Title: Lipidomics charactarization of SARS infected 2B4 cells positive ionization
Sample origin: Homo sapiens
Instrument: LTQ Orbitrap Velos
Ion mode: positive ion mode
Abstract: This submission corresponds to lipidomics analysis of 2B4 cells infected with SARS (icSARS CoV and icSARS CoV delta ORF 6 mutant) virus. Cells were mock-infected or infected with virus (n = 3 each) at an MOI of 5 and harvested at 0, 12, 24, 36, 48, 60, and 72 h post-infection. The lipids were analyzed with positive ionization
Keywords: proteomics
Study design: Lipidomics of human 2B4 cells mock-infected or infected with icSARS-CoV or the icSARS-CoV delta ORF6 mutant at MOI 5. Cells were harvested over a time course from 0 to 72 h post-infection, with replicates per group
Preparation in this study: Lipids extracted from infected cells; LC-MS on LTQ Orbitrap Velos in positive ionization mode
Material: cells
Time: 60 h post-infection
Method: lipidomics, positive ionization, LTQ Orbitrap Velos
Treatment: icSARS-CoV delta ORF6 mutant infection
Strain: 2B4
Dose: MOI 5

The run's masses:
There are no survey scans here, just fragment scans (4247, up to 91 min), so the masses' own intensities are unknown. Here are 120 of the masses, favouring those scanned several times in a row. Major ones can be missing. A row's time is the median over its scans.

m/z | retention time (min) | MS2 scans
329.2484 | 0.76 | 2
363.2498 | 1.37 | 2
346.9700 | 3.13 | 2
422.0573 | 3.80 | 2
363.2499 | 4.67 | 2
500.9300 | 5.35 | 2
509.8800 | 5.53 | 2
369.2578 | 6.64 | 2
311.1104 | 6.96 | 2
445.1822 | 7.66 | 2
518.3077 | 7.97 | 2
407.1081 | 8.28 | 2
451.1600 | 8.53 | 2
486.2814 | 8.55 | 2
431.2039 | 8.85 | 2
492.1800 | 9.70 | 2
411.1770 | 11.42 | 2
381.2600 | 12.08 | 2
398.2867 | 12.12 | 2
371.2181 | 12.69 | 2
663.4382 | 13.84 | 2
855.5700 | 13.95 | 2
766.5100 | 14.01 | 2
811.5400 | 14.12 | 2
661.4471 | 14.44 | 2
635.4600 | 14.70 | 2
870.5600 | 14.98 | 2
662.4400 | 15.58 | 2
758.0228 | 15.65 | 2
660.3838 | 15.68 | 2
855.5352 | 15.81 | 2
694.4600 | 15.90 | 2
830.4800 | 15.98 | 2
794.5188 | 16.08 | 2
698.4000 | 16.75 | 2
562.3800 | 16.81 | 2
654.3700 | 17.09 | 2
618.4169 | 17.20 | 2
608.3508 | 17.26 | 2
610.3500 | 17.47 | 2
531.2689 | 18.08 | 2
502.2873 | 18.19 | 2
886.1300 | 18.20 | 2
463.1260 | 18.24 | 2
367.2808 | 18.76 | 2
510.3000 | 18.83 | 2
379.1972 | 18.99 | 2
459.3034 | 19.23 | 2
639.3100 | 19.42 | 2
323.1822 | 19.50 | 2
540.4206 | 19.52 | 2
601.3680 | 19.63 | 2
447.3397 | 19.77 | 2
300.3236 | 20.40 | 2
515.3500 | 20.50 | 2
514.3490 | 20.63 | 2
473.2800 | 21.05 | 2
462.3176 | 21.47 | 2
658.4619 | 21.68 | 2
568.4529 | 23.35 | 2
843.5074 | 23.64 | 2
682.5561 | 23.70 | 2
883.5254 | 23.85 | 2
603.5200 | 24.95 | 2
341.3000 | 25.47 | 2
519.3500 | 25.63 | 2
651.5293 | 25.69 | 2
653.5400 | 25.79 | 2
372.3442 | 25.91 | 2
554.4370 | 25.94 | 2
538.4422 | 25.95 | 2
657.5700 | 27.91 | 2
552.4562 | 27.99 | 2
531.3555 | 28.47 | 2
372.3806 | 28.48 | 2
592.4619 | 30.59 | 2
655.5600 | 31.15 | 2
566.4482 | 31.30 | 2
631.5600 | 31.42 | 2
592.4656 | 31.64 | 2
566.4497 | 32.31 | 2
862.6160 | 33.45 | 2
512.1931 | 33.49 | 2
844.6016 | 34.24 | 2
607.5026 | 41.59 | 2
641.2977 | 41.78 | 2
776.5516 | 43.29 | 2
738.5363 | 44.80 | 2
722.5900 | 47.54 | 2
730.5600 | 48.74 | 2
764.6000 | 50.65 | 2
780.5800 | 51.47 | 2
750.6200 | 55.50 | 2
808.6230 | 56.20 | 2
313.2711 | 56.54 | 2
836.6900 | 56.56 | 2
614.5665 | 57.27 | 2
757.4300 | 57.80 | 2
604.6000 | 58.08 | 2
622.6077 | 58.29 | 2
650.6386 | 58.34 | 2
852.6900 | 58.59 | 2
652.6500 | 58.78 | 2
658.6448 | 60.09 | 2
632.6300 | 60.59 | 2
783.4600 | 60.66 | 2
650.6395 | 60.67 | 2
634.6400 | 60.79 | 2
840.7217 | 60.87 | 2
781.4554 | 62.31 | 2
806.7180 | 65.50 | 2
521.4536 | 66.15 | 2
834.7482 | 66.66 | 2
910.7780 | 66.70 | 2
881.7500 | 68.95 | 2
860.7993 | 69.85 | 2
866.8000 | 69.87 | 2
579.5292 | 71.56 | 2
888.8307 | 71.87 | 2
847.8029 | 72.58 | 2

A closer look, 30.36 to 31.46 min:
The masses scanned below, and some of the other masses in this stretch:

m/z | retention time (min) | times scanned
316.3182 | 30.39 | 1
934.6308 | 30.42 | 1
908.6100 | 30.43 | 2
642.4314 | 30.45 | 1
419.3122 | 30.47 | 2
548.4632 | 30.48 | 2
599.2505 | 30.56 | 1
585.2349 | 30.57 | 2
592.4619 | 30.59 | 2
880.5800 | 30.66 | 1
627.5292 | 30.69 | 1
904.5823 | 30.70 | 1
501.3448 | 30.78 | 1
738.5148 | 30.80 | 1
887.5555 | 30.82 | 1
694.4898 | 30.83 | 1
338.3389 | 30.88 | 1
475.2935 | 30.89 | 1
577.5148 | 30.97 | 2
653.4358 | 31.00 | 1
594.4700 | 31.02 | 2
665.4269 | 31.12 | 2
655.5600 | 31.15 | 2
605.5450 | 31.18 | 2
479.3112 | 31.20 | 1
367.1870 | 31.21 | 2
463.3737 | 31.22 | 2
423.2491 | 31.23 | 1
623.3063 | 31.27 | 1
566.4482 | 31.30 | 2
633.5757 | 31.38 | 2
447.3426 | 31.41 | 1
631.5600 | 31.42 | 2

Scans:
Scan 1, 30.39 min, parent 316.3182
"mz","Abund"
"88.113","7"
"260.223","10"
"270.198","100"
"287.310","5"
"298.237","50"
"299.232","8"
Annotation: Tentative composition C19H42NO2+.

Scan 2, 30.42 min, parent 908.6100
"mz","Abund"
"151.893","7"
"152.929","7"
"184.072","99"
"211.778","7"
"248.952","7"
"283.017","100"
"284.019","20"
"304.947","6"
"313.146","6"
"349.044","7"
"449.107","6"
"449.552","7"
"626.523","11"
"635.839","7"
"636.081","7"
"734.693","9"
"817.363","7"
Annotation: Fragments are those of a phosphatidylcholine. Mass fits PC 46:11, C54H86NO8P, as [M+H]+.
Peaks: m/z 184.072 C5H15NO4P+; m/z 349.044 C16H14O7P+

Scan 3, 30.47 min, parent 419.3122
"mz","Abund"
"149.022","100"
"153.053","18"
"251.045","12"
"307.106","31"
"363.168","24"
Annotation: Ion C26H43O4+, likely [M+H]+ of C26H42O4; structure open. (p = 0.94). Class: Benzene and substituted derivatives.
Peaks: m/z 149.022 C8H5O3+; m/z 153.053 C8H9O3+

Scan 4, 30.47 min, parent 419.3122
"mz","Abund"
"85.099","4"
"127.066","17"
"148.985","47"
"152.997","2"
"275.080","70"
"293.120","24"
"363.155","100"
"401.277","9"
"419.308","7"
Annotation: Composition C26H43O4+; not identified further. This scan alone may not settle the call. Much of the strong signal is not assigned to this ion.

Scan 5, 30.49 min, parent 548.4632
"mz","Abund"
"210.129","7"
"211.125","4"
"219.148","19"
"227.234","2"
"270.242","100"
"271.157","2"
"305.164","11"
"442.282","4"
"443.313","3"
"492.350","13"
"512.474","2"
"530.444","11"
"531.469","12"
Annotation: Tentative composition C34H62NO4+. This scan alone may not settle the call. (p = 0.73).
Peaks: m/z 270.242 C16H32NO2+

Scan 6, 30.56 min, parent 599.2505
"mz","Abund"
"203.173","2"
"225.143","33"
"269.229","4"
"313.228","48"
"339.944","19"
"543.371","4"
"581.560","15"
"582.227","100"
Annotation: Formula candidates: C35H39N2O5S+, score 0.12; C33H40N2NaO5S+, score 0.10. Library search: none.

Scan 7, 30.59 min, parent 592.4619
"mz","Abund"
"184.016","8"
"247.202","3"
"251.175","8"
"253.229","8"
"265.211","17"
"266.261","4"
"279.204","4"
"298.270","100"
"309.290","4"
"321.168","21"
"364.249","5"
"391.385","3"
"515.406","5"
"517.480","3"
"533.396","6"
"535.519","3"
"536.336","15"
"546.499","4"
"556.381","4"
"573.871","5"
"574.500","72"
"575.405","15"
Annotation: Composition C32H67NO6P+; not identified further. This scan alone may not settle the call.

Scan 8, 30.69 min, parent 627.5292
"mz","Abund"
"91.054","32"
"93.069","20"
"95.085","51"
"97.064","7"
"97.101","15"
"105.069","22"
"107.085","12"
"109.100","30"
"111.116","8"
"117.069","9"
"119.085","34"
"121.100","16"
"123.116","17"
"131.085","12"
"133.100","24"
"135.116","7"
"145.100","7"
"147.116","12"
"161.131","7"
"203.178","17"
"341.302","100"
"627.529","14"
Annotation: Ion C41H71O4+, likely [M+H-H2O]+ of C41H72O5; structure open. (p = 0.95). Class: Glycerolipids.
Peaks: m/z 91.054 C7H7+; m/z 93.069 C7H9+; m/z 95.085 C7H11+; m/z 97.064 C6H9O+; m/z 97.101 C7H13+; m/z 105.069 C8H9+; m/z 107.085 C8H11+; m/z 109.100 C8H13+; m/z 111.116 C8H15+; m/z 117.069 C9H9+; m/z 119.085 C9H11+; m/z 121.100 C9H13+; m/z 123.116 C9H15+; m/z 131.085 C10H11+; m/z 133.100 C10H13+; m/z 135.116 C10H15+; m/z 145.100 C11H13+; m/z 147.116 C11H15+; m/z 161.131 C12H17+; m/z 203.178 C15H23+; m/z 341.302 C21H41O3+; m/z 627.529 C41H71O4+ precursor

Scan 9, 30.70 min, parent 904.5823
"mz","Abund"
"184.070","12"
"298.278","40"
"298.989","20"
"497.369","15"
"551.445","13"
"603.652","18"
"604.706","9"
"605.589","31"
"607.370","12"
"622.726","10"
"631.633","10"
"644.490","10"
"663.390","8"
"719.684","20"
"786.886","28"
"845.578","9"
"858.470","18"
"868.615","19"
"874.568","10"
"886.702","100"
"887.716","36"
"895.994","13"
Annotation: Tentative composition C47H87NO13P+. Much of the strong signal is not assigned to this ion.

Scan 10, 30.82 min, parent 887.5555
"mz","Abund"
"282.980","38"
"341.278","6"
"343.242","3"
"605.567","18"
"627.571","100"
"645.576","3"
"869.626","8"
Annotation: Tentative composition C47H84O13P+. This scan alone may not settle the call.

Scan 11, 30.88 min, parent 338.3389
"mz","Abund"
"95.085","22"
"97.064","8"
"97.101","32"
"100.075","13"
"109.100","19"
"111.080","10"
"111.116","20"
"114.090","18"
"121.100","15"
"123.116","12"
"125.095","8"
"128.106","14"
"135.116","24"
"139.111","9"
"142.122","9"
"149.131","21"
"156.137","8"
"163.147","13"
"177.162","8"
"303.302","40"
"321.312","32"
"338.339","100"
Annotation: Ion C22H44NO+, likely [M+H]+ of C22H43NO; structure open. (p = 0.97). Class: Fatty Acyls.
Peaks: m/z 95.085 C7H11+; m/z 97.064 C6H9O+; m/z 97.101 C7H13+; m/z 100.075 C5H10NO+; m/z 109.100 C8H13+; m/z 111.080 C7H11O+; m/z 111.116 C8H15+; m/z 114.090 C6H12NO+; m/z 121.100 C9H13+; m/z 123.116 C9H15+; m/z 125.095 C8H13O+; m/z 128.106 C7H14NO+; m/z 135.116 C10H15+; m/z 139.111 C9H15O+; m/z 142.122 C8H16NO+; m/z 149.131 C11H17+; m/z 156.137 C9H18NO+; m/z 163.147 C12H19+; m/z 177.162 C13H21+; m/z 303.302 C22H39+ (loss of H2O + NH3); m/z 321.312 C22H41O+ (loss of NH3); m/z 338.339 C22H44NO+ precursor

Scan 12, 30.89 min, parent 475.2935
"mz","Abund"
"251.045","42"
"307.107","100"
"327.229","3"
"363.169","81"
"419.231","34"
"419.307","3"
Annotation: Ion C28H44O4P+, likely [M+H]+ of C28H43O4P; structure open. (p = 0.99). Class: Organic phosphoric acids and derivatives.
Peaks: m/z 251.045 C12H12O4P+; m/z 307.107 C16H20O4P+; m/z 363.169 C20H28O4P+; m/z 419.231 C24H36O4P+ (loss of C4H8)
Chance of each structure for C28H43O4P [M+H]+: bis(2,4-ditert-butylphenyl) hydrogen phosphate, CC(C)(C)c1ccc(OP(=O)(O)Oc2ccc(C(C)(C)C)cc2C(C)(C)C)c(C(C)(C)C)c1 0.36; not listed 0.64

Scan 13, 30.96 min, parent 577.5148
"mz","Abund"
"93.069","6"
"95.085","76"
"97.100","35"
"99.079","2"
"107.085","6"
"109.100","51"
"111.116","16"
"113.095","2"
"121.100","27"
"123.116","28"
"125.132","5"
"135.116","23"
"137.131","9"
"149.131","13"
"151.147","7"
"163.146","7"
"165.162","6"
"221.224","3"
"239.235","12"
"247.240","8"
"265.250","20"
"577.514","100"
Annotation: Composition C37H69O4+; not identified further. (p = 1.00). Class: Glycerolipids.
Peaks: m/z 93.069 C7H9+; m/z 95.085 C7H11+; m/z 97.100 C7H13+; m/z 107.085 C8H11+; m/z 109.100 C8H13+; m/z 111.116 C8H15+; m/z 121.100 C9H13+; m/z 123.116 C9H15+; m/z 125.132 C9H17+; m/z 135.116 C10H15+; m/z 137.131 C10H17+; m/z 149.131 C11H17+; m/z 151.147 C11H19+; m/z 163.146 C12H19+; m/z 165.162 C12H21+; m/z 239.235 C16H31O+; m/z 247.240 C18H31+; m/z 265.250 C18H33O+; m/z 577.514 C37H69O4+ precursor

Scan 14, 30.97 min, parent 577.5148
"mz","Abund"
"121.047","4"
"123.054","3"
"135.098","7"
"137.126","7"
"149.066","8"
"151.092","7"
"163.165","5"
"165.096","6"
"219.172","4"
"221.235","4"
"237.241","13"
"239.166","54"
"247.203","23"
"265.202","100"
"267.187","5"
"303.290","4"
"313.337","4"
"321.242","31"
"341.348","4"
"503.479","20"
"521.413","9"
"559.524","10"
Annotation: Composition C37H69O4+; not identified further. This scan alone may not settle the call.

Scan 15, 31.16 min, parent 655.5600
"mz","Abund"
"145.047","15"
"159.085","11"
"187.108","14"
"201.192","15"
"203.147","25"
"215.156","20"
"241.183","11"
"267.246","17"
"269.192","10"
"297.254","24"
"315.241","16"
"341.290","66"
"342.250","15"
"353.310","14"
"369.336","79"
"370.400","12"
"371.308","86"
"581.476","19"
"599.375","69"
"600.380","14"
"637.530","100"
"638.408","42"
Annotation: Composition C43H75O4+; not identified further. This scan alone may not settle the call. Much of the strong signal is not assigned to this ion.

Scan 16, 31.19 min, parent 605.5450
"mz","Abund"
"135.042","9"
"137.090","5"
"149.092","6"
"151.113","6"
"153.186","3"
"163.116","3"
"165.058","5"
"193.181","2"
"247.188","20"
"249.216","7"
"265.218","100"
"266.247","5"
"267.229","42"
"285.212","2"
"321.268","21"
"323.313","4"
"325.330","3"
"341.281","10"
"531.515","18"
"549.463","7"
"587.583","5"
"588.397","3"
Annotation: Composition C39H73O4+; not identified further. This scan alone may not settle the call.

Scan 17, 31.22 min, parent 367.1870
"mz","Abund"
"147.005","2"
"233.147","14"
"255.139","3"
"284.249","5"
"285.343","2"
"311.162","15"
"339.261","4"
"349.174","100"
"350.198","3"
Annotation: Composition C23H27O4+; not identified further. This scan alone may not settle the call.

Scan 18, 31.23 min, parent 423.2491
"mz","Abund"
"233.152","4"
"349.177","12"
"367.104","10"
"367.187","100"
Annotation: Neutral losses: C4H8 to 367.187. Formula candidates: C27H35O4+, score 0.85. If C27H35O4+: fragment formulas: 367.187 C23H27O4+, 349.177 C23H25O3+. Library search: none.

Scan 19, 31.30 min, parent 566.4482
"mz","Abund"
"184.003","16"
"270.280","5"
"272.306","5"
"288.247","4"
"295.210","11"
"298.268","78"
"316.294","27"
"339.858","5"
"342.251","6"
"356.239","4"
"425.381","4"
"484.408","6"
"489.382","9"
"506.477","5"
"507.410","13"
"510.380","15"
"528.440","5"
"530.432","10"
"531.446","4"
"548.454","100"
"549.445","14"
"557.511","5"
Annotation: Tentative composition C30H65NO6P+. This scan alone may not settle the call.

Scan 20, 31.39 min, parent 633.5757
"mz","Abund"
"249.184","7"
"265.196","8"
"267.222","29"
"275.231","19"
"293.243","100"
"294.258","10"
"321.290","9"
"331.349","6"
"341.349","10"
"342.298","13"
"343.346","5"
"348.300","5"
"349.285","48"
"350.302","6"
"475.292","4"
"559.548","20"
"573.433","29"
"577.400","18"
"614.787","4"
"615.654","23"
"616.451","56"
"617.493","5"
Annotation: Tentative composition C41H77O4+. This scan alone may not settle the call.

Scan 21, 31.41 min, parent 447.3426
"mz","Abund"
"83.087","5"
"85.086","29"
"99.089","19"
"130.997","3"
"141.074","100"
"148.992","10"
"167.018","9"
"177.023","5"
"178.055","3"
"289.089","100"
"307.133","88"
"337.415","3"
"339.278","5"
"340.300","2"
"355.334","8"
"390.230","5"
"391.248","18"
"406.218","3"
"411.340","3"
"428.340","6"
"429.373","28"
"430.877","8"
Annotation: Tentative composition C28H47O4+. This scan alone may not settle the call. Much of the strong signal is not assigned to this ion.

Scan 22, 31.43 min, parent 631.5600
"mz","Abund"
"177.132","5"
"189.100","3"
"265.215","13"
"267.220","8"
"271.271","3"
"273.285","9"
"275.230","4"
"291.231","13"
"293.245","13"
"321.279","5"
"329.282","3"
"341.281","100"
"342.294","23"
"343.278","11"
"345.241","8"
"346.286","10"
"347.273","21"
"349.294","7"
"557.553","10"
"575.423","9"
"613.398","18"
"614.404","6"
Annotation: Tentative composition C41H75O4+.
Peaks: m/z 265.215 C17H29O2+; m/z 291.231 C19H31O2+; m/z 293.245 C19H33O2+; m/z 341.281 C24H37O+; m/z 345.241 C22H33O3+

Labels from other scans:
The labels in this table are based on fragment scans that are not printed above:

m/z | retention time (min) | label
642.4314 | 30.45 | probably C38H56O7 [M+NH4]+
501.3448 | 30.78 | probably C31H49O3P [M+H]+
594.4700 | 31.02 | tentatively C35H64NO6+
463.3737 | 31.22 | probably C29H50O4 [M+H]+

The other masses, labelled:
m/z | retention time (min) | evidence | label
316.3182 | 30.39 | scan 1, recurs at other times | tentatively C19H42NO2+ (perhaps background, or a peak's tail)
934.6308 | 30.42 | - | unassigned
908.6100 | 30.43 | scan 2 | PC 46:11, C54H86NO8P [M+H]+
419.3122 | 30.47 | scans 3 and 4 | probably C26H42O4 [M+H]+
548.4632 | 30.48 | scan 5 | tentatively C34H62NO4+
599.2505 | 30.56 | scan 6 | unassigned
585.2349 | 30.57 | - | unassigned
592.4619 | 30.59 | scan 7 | probably C32H67NO6P+
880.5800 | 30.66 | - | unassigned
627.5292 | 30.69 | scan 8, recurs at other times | probably C41H72O5 [M+H-H2O]+ (perhaps background, or a peak's tail)
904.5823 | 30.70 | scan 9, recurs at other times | tentatively C47H87NO13P+ (the spectrum may be mixed) (perhaps background, or a peak's tail)
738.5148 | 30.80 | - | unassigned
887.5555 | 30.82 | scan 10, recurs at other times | tentatively C47H84O13P+ (perhaps background, or a peak's tail)
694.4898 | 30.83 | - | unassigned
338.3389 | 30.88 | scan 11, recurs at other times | probably C22H43NO [M+H]+ (perhaps background, or a peak's tail)
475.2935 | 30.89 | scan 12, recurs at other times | probably C28H43O4P [M+H]+ (perhaps background, or a peak's tail)
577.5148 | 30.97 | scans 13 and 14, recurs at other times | C37H69O4+ (perhaps background, or a peak's tail)
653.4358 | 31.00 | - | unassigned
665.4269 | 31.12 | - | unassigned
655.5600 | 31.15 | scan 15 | probably C43H75O4+ (the spectrum may be mixed)
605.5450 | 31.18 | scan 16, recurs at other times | probably C39H73O4+ (perhaps background, or a peak's tail)
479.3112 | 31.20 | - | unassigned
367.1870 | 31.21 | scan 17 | probably C23H27O4+
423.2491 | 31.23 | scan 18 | unassigned
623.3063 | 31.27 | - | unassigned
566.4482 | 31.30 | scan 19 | tentatively C30H65NO6P+
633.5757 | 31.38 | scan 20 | tentatively C41H77O4+
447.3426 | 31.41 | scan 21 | tentatively C28H47O4+ (the spectrum may be mixed)
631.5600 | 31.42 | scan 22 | tentatively C41H75O4+